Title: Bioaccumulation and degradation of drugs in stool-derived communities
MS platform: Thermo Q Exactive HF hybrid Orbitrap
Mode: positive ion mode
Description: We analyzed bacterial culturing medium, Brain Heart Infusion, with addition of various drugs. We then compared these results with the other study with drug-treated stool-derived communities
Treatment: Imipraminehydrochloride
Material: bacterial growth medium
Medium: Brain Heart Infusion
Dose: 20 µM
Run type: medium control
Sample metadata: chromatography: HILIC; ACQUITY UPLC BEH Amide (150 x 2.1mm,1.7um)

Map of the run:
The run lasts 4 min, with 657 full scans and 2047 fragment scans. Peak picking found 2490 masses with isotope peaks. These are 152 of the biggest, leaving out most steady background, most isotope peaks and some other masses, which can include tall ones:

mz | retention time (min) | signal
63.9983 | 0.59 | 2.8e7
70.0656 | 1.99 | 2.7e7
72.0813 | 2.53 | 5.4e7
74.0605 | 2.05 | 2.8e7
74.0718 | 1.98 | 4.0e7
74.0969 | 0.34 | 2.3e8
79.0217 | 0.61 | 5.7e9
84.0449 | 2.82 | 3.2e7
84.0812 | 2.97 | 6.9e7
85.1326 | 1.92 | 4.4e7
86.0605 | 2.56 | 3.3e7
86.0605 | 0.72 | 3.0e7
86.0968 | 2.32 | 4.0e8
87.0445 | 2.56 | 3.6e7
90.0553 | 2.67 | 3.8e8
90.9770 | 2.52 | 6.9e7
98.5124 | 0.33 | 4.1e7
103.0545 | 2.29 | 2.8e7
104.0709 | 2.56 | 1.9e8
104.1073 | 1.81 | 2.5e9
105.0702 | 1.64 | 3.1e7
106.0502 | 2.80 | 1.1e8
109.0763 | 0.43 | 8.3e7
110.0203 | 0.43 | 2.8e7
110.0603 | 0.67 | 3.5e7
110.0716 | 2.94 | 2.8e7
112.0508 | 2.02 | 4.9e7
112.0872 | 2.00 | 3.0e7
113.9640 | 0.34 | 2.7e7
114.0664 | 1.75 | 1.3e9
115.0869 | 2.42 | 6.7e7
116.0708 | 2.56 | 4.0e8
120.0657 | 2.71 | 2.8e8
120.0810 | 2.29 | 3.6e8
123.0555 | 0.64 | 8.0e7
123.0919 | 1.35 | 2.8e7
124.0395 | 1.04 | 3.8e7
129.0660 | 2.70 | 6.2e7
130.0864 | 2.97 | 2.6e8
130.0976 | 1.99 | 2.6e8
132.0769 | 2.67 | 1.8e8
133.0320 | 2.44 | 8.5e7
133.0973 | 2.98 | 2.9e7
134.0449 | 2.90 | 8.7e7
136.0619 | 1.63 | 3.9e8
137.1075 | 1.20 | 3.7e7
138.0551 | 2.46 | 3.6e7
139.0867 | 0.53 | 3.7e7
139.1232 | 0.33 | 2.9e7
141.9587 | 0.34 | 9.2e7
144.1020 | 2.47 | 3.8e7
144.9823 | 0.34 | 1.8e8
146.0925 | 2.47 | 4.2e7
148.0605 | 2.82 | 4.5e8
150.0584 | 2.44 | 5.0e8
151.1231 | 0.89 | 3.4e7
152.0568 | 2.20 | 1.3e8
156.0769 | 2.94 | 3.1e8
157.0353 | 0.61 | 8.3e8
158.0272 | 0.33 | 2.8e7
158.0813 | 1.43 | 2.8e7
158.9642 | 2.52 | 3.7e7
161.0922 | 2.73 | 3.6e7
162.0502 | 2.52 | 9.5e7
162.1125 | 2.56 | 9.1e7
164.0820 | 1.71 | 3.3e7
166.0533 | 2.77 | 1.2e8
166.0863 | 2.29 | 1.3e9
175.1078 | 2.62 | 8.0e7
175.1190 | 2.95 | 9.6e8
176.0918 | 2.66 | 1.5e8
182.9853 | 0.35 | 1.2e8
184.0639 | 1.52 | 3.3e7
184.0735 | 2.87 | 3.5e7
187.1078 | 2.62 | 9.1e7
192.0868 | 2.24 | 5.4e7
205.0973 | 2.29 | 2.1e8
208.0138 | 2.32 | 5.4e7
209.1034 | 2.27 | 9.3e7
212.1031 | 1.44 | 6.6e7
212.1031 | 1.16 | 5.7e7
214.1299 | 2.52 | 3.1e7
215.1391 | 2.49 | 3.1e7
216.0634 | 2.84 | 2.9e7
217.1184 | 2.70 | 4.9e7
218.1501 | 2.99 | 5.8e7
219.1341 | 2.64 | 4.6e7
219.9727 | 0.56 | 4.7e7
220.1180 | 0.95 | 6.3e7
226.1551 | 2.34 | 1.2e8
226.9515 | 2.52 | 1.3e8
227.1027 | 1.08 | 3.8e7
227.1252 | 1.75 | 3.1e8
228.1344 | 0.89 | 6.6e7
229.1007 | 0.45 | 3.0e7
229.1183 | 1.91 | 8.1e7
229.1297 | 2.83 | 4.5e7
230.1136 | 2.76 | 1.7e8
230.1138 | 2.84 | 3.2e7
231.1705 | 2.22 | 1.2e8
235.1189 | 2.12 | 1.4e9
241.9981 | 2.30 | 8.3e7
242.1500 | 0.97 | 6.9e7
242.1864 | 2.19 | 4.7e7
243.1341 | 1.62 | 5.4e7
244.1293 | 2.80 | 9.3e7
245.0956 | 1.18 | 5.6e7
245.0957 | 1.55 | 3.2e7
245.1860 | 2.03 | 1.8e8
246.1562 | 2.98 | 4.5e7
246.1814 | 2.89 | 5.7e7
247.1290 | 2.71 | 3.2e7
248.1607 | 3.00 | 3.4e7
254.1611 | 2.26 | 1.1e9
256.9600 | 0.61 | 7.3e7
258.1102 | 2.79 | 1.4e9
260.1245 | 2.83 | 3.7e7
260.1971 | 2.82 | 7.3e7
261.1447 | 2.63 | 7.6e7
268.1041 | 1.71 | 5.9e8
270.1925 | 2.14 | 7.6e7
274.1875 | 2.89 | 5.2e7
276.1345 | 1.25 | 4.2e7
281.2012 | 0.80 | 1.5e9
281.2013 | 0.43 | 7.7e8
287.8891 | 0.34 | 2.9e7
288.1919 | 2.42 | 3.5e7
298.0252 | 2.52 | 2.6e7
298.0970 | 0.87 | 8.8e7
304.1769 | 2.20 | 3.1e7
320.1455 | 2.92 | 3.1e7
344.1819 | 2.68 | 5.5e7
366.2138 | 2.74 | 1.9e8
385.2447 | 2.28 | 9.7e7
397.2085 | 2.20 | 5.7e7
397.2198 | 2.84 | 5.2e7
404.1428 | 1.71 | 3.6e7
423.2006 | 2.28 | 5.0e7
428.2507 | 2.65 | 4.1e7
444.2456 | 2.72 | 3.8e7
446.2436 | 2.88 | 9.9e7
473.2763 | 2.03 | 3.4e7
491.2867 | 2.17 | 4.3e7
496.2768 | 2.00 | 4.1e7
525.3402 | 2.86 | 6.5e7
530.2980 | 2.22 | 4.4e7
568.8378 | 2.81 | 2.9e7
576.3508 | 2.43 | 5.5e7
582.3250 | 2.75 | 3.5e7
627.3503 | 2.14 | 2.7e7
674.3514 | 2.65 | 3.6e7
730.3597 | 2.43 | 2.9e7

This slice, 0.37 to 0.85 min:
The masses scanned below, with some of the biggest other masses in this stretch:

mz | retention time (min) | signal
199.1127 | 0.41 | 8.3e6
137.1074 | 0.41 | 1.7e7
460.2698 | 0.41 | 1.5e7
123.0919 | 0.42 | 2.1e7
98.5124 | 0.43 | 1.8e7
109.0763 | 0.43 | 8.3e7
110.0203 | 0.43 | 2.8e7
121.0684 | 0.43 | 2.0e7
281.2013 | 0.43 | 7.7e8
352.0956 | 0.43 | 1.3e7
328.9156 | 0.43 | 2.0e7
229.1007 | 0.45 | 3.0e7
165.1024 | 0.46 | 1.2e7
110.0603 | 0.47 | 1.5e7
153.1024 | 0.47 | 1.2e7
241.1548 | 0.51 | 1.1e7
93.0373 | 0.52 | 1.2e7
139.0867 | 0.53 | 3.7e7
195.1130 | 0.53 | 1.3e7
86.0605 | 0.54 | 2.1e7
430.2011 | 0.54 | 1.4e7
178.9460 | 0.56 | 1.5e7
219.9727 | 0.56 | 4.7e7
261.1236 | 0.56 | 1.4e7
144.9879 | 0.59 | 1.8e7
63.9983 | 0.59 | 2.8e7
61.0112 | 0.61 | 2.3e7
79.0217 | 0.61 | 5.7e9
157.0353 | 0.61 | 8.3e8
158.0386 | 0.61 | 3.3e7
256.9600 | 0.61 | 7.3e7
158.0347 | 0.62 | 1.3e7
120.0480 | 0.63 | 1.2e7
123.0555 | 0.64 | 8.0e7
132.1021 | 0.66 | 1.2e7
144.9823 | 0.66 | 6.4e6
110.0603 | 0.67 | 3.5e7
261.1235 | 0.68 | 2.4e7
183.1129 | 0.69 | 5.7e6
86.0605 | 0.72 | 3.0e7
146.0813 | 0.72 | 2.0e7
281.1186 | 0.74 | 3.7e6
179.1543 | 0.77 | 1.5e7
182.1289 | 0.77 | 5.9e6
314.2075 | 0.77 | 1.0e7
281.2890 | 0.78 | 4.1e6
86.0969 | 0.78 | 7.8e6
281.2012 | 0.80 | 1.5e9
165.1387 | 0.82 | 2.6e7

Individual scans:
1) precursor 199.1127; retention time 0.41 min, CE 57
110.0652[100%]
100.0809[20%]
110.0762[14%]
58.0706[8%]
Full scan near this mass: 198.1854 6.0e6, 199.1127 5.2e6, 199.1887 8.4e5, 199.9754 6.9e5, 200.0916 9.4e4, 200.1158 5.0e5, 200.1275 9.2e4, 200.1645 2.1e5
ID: Tentative composition C14H15O+. Possibly formed in the source. Much of the strong signal is not assigned to this ion.

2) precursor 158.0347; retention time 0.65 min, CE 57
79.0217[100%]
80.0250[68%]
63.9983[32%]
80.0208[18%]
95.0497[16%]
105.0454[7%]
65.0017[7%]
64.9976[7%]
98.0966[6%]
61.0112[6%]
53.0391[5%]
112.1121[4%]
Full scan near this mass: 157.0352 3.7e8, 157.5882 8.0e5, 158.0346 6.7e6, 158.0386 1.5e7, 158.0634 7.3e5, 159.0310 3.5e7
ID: Small ions: 105.0454 C6H5N2+, 95.0497 C6H7O+, 80.0250 C3H2N3+. The spectrum may be mixed.

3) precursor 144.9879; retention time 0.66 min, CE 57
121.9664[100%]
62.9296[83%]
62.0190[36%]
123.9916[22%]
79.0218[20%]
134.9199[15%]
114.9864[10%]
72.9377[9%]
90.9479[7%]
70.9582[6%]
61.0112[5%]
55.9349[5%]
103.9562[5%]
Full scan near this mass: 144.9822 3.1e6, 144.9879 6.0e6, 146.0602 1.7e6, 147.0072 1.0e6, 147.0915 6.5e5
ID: Reads as inorganic or metal-containing ion.

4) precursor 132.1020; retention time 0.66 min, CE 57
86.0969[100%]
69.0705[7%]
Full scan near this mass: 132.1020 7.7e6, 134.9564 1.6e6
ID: Neutral losses: CH2O2 to 86.0969. Tentatively Isoleucine, CCC(C)C(N)C(=O)O or a related isomer (C6H13NO2, [M+H]+). Class: Carboxylic acids and derivatives.

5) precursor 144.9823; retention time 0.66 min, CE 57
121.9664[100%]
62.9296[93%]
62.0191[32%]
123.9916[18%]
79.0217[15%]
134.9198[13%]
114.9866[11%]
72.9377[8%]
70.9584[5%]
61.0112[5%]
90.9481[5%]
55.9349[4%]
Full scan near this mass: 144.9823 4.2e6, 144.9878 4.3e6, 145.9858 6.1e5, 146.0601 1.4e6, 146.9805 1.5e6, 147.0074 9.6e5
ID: Reads as inorganic or metal-containing ion. The spectrum may be mixed.

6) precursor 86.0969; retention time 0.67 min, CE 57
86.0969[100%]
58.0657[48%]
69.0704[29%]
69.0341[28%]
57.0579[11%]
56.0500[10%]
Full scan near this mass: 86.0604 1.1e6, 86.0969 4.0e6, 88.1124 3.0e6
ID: Neutral losses: NH3 to 69.0704, C2H4 to 58.0657. Assigned product ions: 69.0704 C5H9+, 58.0657 C3H8N+, 56.0500 C3H6N+. Tentative composition C5H12N+.
Possible structures for C5H11N [M+H]+ (probability):
- 2-ethyl-2-methylaziridine, CCC1(C)CN1: 12%
- 1-ethyl-2-methylaziridine, CCN1CC1C: 6%
- 2-ethyl-3-methylaziridine, CCC1NC1C: 3%
- none of these: 79%

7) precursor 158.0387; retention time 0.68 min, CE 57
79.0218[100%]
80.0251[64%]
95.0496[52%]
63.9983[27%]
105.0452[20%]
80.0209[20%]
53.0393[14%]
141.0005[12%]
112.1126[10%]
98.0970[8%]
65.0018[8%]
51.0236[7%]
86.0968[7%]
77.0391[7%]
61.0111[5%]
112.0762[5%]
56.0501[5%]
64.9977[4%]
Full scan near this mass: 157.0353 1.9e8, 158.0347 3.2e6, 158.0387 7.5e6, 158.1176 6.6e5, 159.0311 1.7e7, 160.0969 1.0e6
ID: The ion is C4H13O2S2+. What was isolated is the M+1 isotope of that ion.

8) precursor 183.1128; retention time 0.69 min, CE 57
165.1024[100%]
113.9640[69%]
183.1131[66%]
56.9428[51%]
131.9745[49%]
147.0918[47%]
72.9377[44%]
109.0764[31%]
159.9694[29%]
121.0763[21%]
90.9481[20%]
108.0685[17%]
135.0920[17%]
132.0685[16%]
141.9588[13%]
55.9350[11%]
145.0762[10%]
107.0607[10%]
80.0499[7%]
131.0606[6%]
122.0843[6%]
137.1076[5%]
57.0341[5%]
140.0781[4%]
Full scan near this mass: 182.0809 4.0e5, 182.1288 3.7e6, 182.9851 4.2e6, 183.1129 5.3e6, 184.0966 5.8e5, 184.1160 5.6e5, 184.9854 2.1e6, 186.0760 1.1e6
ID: Neutral losses: H2O to 165.1024, 2 H2O to 147.0918. The ion is C9H15N2O2+.

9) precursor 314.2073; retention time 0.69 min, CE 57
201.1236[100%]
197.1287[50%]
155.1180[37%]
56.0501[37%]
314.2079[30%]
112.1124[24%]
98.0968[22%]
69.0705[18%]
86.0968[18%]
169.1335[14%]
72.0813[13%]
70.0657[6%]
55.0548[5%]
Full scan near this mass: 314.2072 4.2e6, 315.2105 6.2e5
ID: C15H28N3O4+; most likely C15H27N3O4 as [M+H]+. No structure assigned.

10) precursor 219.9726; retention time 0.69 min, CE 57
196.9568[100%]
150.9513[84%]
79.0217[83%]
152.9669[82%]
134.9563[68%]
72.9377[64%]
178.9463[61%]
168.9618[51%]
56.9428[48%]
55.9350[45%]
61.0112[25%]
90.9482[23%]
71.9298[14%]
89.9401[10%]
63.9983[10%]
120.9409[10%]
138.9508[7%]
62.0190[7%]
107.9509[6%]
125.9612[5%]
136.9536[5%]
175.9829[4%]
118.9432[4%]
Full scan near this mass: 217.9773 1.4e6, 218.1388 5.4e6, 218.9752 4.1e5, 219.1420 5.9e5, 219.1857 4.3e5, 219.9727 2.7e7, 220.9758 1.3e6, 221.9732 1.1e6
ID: Reads as inorganic or metal-containing ion.

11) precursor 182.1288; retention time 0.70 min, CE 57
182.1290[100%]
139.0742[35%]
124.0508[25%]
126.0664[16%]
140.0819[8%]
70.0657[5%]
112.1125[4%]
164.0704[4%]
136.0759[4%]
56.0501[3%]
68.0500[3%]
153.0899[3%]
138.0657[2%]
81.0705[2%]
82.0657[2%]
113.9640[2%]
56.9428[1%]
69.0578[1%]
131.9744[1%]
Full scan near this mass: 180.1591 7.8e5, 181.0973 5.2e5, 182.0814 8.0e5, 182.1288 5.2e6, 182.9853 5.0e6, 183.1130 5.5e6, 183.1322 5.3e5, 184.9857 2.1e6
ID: Neutral losses: C3H6 to 140.0819, C4H8 to 126.0664. Fragments: 126.0664 C5H8N3O+, 124.0508 C5H6N3O+. C9H16N3O+; most likely C9H15N3O as [M+H]+. No structure assigned.

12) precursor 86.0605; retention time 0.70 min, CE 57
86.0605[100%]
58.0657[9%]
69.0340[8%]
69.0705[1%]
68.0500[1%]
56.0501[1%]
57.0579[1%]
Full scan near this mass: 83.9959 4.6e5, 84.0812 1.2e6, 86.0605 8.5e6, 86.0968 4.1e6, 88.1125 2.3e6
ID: Neutral losses: NH3 to 69.0340, H2O to 68.0500, CO to 58.0657. Fragments: 69.0340 C4H5O+, 58.0657 C3H8N+. C4H8NO+; most likely C4H7NO as [M+H]+. No structure assigned.
Possible structures for C4H7NO [M+H]+ (probability):
- 2-Pyrrolidinone, OC1=NCCC1: 15%
- none of these: 85%

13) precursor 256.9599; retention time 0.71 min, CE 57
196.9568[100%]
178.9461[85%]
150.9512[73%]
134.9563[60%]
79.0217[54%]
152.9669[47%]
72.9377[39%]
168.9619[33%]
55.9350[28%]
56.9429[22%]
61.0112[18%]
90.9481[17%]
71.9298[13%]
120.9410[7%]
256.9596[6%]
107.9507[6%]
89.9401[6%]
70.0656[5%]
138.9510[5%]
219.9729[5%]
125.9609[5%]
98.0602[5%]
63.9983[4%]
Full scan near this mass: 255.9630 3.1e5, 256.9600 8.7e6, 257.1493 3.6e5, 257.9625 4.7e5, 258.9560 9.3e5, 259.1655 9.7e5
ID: Reads as inorganic or metal-containing ion.

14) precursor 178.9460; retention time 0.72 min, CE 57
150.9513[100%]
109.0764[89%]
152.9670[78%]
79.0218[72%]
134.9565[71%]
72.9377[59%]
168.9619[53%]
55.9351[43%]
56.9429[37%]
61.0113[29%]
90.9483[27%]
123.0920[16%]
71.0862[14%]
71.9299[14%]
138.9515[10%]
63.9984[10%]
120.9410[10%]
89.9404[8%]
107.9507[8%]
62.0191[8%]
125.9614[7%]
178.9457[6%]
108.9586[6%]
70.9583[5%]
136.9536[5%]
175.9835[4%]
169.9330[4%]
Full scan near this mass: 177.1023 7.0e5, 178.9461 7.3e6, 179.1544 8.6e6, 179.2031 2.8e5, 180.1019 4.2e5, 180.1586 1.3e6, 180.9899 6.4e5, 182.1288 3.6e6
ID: Probably not a sample metabolite as such: iron adduct ion, FeC3H7O3S+. The spectrum may be mixed.

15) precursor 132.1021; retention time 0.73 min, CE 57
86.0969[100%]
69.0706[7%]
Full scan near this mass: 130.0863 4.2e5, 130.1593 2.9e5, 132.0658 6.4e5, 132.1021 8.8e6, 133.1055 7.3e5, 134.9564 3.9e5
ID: Neutral losses: CH2O2 to 86.0969. Tentatively Isoleucine, CCC(C)C(N)C(=O)O or a related isomer (C6H13NO2, [M+H]+).

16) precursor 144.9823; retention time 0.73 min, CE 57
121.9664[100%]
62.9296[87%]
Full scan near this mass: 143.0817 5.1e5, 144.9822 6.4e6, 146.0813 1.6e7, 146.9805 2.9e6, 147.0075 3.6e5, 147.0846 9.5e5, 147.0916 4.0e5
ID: Reads as inorganic or metal-containing ion.

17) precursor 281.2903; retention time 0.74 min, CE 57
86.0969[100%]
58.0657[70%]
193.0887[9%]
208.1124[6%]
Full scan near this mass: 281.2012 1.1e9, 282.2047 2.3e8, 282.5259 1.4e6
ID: Small ions: 58.0657 C3H8N+. The spectrum may be mixed.

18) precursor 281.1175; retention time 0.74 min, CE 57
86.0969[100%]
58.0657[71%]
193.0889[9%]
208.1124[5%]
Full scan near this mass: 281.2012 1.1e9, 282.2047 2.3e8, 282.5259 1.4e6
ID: Small ions: 86.0969 C5H12N+, 58.0657 C3H8N+. The spectrum may be mixed.

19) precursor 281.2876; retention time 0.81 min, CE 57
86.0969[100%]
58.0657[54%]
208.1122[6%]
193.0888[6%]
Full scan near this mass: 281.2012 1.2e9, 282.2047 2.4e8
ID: Small ions: 58.0657 C3H8N+.

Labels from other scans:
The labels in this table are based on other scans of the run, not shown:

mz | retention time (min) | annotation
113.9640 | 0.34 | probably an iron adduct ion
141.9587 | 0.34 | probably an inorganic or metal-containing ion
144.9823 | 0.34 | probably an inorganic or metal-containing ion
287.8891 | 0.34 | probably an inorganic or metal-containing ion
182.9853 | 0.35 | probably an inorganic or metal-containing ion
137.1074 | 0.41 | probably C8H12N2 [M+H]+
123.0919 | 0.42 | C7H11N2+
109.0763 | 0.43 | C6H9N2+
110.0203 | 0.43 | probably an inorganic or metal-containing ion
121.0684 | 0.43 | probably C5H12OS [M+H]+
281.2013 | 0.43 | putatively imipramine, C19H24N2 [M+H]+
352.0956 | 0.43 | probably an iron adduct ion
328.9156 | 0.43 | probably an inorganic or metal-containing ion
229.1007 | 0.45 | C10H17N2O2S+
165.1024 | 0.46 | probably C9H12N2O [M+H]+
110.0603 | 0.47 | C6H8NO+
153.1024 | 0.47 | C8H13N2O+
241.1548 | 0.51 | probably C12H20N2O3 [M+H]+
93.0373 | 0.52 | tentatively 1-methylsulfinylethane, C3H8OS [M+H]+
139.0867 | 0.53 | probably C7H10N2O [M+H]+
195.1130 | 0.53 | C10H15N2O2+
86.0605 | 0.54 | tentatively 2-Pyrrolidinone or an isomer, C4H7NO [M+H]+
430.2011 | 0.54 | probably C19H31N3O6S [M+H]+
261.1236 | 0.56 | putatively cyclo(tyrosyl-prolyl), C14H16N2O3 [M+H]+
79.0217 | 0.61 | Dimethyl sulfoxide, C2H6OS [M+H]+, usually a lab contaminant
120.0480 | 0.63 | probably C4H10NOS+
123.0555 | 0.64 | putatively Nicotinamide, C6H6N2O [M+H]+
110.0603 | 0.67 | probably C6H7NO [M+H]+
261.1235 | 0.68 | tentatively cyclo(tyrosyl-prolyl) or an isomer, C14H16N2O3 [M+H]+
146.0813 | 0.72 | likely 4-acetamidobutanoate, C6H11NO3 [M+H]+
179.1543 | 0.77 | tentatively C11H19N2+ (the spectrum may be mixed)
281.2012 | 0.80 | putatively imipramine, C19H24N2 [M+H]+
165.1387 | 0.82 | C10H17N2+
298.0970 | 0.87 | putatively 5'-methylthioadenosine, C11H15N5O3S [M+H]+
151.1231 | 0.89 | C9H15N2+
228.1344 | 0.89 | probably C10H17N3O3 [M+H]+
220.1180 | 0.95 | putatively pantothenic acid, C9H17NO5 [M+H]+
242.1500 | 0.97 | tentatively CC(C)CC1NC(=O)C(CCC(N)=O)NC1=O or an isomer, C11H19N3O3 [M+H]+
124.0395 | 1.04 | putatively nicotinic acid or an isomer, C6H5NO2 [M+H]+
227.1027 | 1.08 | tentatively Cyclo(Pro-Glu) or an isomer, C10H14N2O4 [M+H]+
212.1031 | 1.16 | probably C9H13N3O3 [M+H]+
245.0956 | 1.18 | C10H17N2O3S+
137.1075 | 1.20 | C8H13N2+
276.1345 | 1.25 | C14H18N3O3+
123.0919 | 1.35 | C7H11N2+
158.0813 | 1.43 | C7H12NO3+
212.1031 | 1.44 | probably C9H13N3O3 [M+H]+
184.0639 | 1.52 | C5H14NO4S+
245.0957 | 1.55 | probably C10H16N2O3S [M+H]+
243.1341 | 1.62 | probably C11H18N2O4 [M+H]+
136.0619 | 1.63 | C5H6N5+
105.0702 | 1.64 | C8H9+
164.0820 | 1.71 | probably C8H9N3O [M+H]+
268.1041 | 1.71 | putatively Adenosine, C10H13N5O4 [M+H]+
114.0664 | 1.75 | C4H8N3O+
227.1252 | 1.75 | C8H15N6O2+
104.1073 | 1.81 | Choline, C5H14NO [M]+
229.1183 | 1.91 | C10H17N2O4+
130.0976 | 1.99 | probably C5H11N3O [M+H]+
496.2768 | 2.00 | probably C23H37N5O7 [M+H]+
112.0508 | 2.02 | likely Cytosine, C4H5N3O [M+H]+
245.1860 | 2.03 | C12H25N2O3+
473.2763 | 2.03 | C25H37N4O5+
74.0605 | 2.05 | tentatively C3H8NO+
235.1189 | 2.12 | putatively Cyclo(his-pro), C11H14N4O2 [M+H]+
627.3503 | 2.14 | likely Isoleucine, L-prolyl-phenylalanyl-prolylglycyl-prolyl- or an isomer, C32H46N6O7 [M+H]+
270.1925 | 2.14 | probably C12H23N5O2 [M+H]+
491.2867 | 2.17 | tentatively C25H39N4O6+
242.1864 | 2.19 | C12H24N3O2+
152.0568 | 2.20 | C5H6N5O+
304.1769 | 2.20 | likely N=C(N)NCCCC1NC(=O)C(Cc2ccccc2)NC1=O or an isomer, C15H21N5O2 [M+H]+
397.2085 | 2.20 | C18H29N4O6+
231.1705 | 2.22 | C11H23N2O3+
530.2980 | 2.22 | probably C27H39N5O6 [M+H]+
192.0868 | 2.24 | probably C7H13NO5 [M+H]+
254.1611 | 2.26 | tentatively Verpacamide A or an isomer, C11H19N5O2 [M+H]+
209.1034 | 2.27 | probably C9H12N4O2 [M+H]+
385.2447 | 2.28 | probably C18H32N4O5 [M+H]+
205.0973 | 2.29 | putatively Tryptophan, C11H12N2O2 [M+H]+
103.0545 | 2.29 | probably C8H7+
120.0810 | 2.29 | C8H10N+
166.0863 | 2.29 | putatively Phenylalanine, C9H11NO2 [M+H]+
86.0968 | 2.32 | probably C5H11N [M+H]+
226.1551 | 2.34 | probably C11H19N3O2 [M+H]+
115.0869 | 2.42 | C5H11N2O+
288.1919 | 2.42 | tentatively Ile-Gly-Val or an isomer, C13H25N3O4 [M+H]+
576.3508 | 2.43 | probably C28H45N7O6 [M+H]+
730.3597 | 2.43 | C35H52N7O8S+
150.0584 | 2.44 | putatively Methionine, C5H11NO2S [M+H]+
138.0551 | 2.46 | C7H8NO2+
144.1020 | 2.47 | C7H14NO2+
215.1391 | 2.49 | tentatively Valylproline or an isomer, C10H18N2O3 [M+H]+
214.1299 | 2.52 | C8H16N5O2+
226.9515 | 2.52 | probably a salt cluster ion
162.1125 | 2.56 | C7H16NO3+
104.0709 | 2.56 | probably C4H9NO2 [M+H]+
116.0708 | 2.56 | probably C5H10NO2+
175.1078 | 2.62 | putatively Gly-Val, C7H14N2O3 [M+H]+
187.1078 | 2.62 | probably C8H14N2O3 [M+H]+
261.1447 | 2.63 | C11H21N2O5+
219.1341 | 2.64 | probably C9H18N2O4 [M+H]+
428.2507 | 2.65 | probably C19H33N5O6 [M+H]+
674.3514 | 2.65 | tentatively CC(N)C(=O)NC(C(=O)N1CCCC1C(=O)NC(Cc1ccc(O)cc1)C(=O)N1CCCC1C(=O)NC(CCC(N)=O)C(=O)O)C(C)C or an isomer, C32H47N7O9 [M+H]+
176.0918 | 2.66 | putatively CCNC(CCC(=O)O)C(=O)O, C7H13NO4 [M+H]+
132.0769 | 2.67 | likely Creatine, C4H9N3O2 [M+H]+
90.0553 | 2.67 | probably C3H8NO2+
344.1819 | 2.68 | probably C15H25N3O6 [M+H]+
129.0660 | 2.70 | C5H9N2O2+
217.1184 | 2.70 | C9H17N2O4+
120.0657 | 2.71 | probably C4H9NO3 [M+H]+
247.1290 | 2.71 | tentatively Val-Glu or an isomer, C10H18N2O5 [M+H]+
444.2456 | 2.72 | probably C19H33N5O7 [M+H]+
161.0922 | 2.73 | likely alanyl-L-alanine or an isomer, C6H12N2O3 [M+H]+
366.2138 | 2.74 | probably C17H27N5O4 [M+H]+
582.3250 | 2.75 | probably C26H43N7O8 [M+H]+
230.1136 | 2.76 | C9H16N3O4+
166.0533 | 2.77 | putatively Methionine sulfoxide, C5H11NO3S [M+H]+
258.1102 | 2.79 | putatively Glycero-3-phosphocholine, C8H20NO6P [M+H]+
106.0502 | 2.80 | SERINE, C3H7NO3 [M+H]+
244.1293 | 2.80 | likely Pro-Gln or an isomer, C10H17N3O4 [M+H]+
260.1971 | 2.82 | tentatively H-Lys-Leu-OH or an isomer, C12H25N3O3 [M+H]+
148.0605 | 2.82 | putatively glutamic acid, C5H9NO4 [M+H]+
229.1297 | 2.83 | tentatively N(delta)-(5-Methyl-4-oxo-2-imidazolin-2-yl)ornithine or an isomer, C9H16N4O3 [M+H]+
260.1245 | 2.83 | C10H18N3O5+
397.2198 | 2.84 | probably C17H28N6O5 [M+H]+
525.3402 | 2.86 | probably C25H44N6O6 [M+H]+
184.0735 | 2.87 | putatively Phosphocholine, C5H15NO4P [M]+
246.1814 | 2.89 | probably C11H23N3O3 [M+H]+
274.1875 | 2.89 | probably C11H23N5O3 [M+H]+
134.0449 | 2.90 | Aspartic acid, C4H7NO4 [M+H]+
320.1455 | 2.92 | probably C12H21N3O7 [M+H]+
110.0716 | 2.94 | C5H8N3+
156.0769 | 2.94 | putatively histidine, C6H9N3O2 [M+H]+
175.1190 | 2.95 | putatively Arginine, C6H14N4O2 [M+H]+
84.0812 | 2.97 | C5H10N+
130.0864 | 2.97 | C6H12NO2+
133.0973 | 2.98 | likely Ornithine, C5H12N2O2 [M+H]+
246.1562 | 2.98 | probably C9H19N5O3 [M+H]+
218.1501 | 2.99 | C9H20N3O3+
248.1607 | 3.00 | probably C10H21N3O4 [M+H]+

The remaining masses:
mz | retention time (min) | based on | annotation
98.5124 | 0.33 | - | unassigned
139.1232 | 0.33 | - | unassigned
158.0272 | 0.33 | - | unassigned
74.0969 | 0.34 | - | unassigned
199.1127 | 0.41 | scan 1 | tentatively C14H15O+ (the spectrum may be mixed)
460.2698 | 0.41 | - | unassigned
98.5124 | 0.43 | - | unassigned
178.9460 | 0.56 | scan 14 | probably an iron adduct ion
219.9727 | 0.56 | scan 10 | probably an inorganic or metal-containing ion
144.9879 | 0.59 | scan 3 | probably an inorganic or metal-containing ion
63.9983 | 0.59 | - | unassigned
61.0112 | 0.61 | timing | probably [M+H-H2O]+ of the molecule that gives 79.0217 (Dimethyl sulfoxide), usually a lab contaminant
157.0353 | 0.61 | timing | probably [2M+H]+ of the molecule that gives 79.0217 (Dimethyl sulfoxide), usually a lab contaminant
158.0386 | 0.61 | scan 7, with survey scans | probably an isotope peak of 157.0353
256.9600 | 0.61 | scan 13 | probably an inorganic or metal-containing ion
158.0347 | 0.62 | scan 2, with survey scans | probably an isotope peak of 157.0353
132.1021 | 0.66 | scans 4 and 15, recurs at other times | tentatively Isoleucine or an isomer, C6H13NO2 [M+H]+ (perhaps background, or a peak's tail)
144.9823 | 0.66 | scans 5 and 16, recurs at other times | probably an inorganic or metal-containing ion (perhaps background, or a peak's tail)
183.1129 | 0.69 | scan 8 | probably C9H15N2O2+
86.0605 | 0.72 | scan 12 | probably C4H7NO [M+H]+
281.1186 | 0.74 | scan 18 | unassigned
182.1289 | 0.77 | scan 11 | probably C9H15N3O [M+H]+
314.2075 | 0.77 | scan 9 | probably C15H27N3O4 [M+H]+
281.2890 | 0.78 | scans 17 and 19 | unassigned
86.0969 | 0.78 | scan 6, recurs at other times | tentatively C5H12N+ (perhaps background, or a peak's tail)
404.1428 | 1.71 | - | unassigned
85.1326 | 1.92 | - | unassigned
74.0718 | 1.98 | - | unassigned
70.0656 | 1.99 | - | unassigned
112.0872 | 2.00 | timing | probably [M+H-H2O]+ of the molecule that gives 130.0976 (C5H11N3O)
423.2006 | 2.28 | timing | probably [M+K]+ of the molecule that gives 385.2447 (C18H32N4O5)
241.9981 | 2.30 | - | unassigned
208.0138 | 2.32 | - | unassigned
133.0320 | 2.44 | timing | probably [M+H-NH3]+ of the molecule that gives 150.0584 (putatively Methionine)
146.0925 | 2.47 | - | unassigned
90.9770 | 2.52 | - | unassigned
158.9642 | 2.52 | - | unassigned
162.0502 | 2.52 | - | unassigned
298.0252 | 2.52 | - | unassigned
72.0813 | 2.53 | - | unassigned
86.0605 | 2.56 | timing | probably [M+H-H2O]+ of the molecule that gives 104.0709 (C4H9NO2)
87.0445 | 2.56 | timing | probably [M+H-NH3]+ of the molecule that gives 104.0709 (C4H9NO2)
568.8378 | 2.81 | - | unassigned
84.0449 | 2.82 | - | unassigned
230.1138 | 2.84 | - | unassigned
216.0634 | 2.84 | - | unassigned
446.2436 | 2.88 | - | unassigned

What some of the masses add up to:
- At 0.61 min, 3 masses probably come from one molecule, Dimethyl sulfoxide (C2H6OS), usually a lab contaminant: 79.0217 [M+H]+, 61.0112 [M+H-H2O]+ and 157.0353 [2M+H]+.
- At 1.99 min, 2 masses probably come from one molecule, C5H11N3O: 130.0976 [M+H]+ and 112.0872 [M+H-H2O]+.
- At 2.28 min, 2 masses probably come from one molecule, C18H32N4O5: 385.2447 [M+H]+ and 423.2006 [M+K]+.
- At 2.44 min, 2 masses probably come from one molecule, putatively Methionine (C5H11NO2S): 150.0584 [M+H]+ and 133.0320 [M+H-NH3]+.
- At 2.56 min, 3 masses probably come from one molecule, C4H9NO2: 104.0709 [M+H]+, 86.0605 [M+H-H2O]+ and 87.0445 [M+H-NH3]+.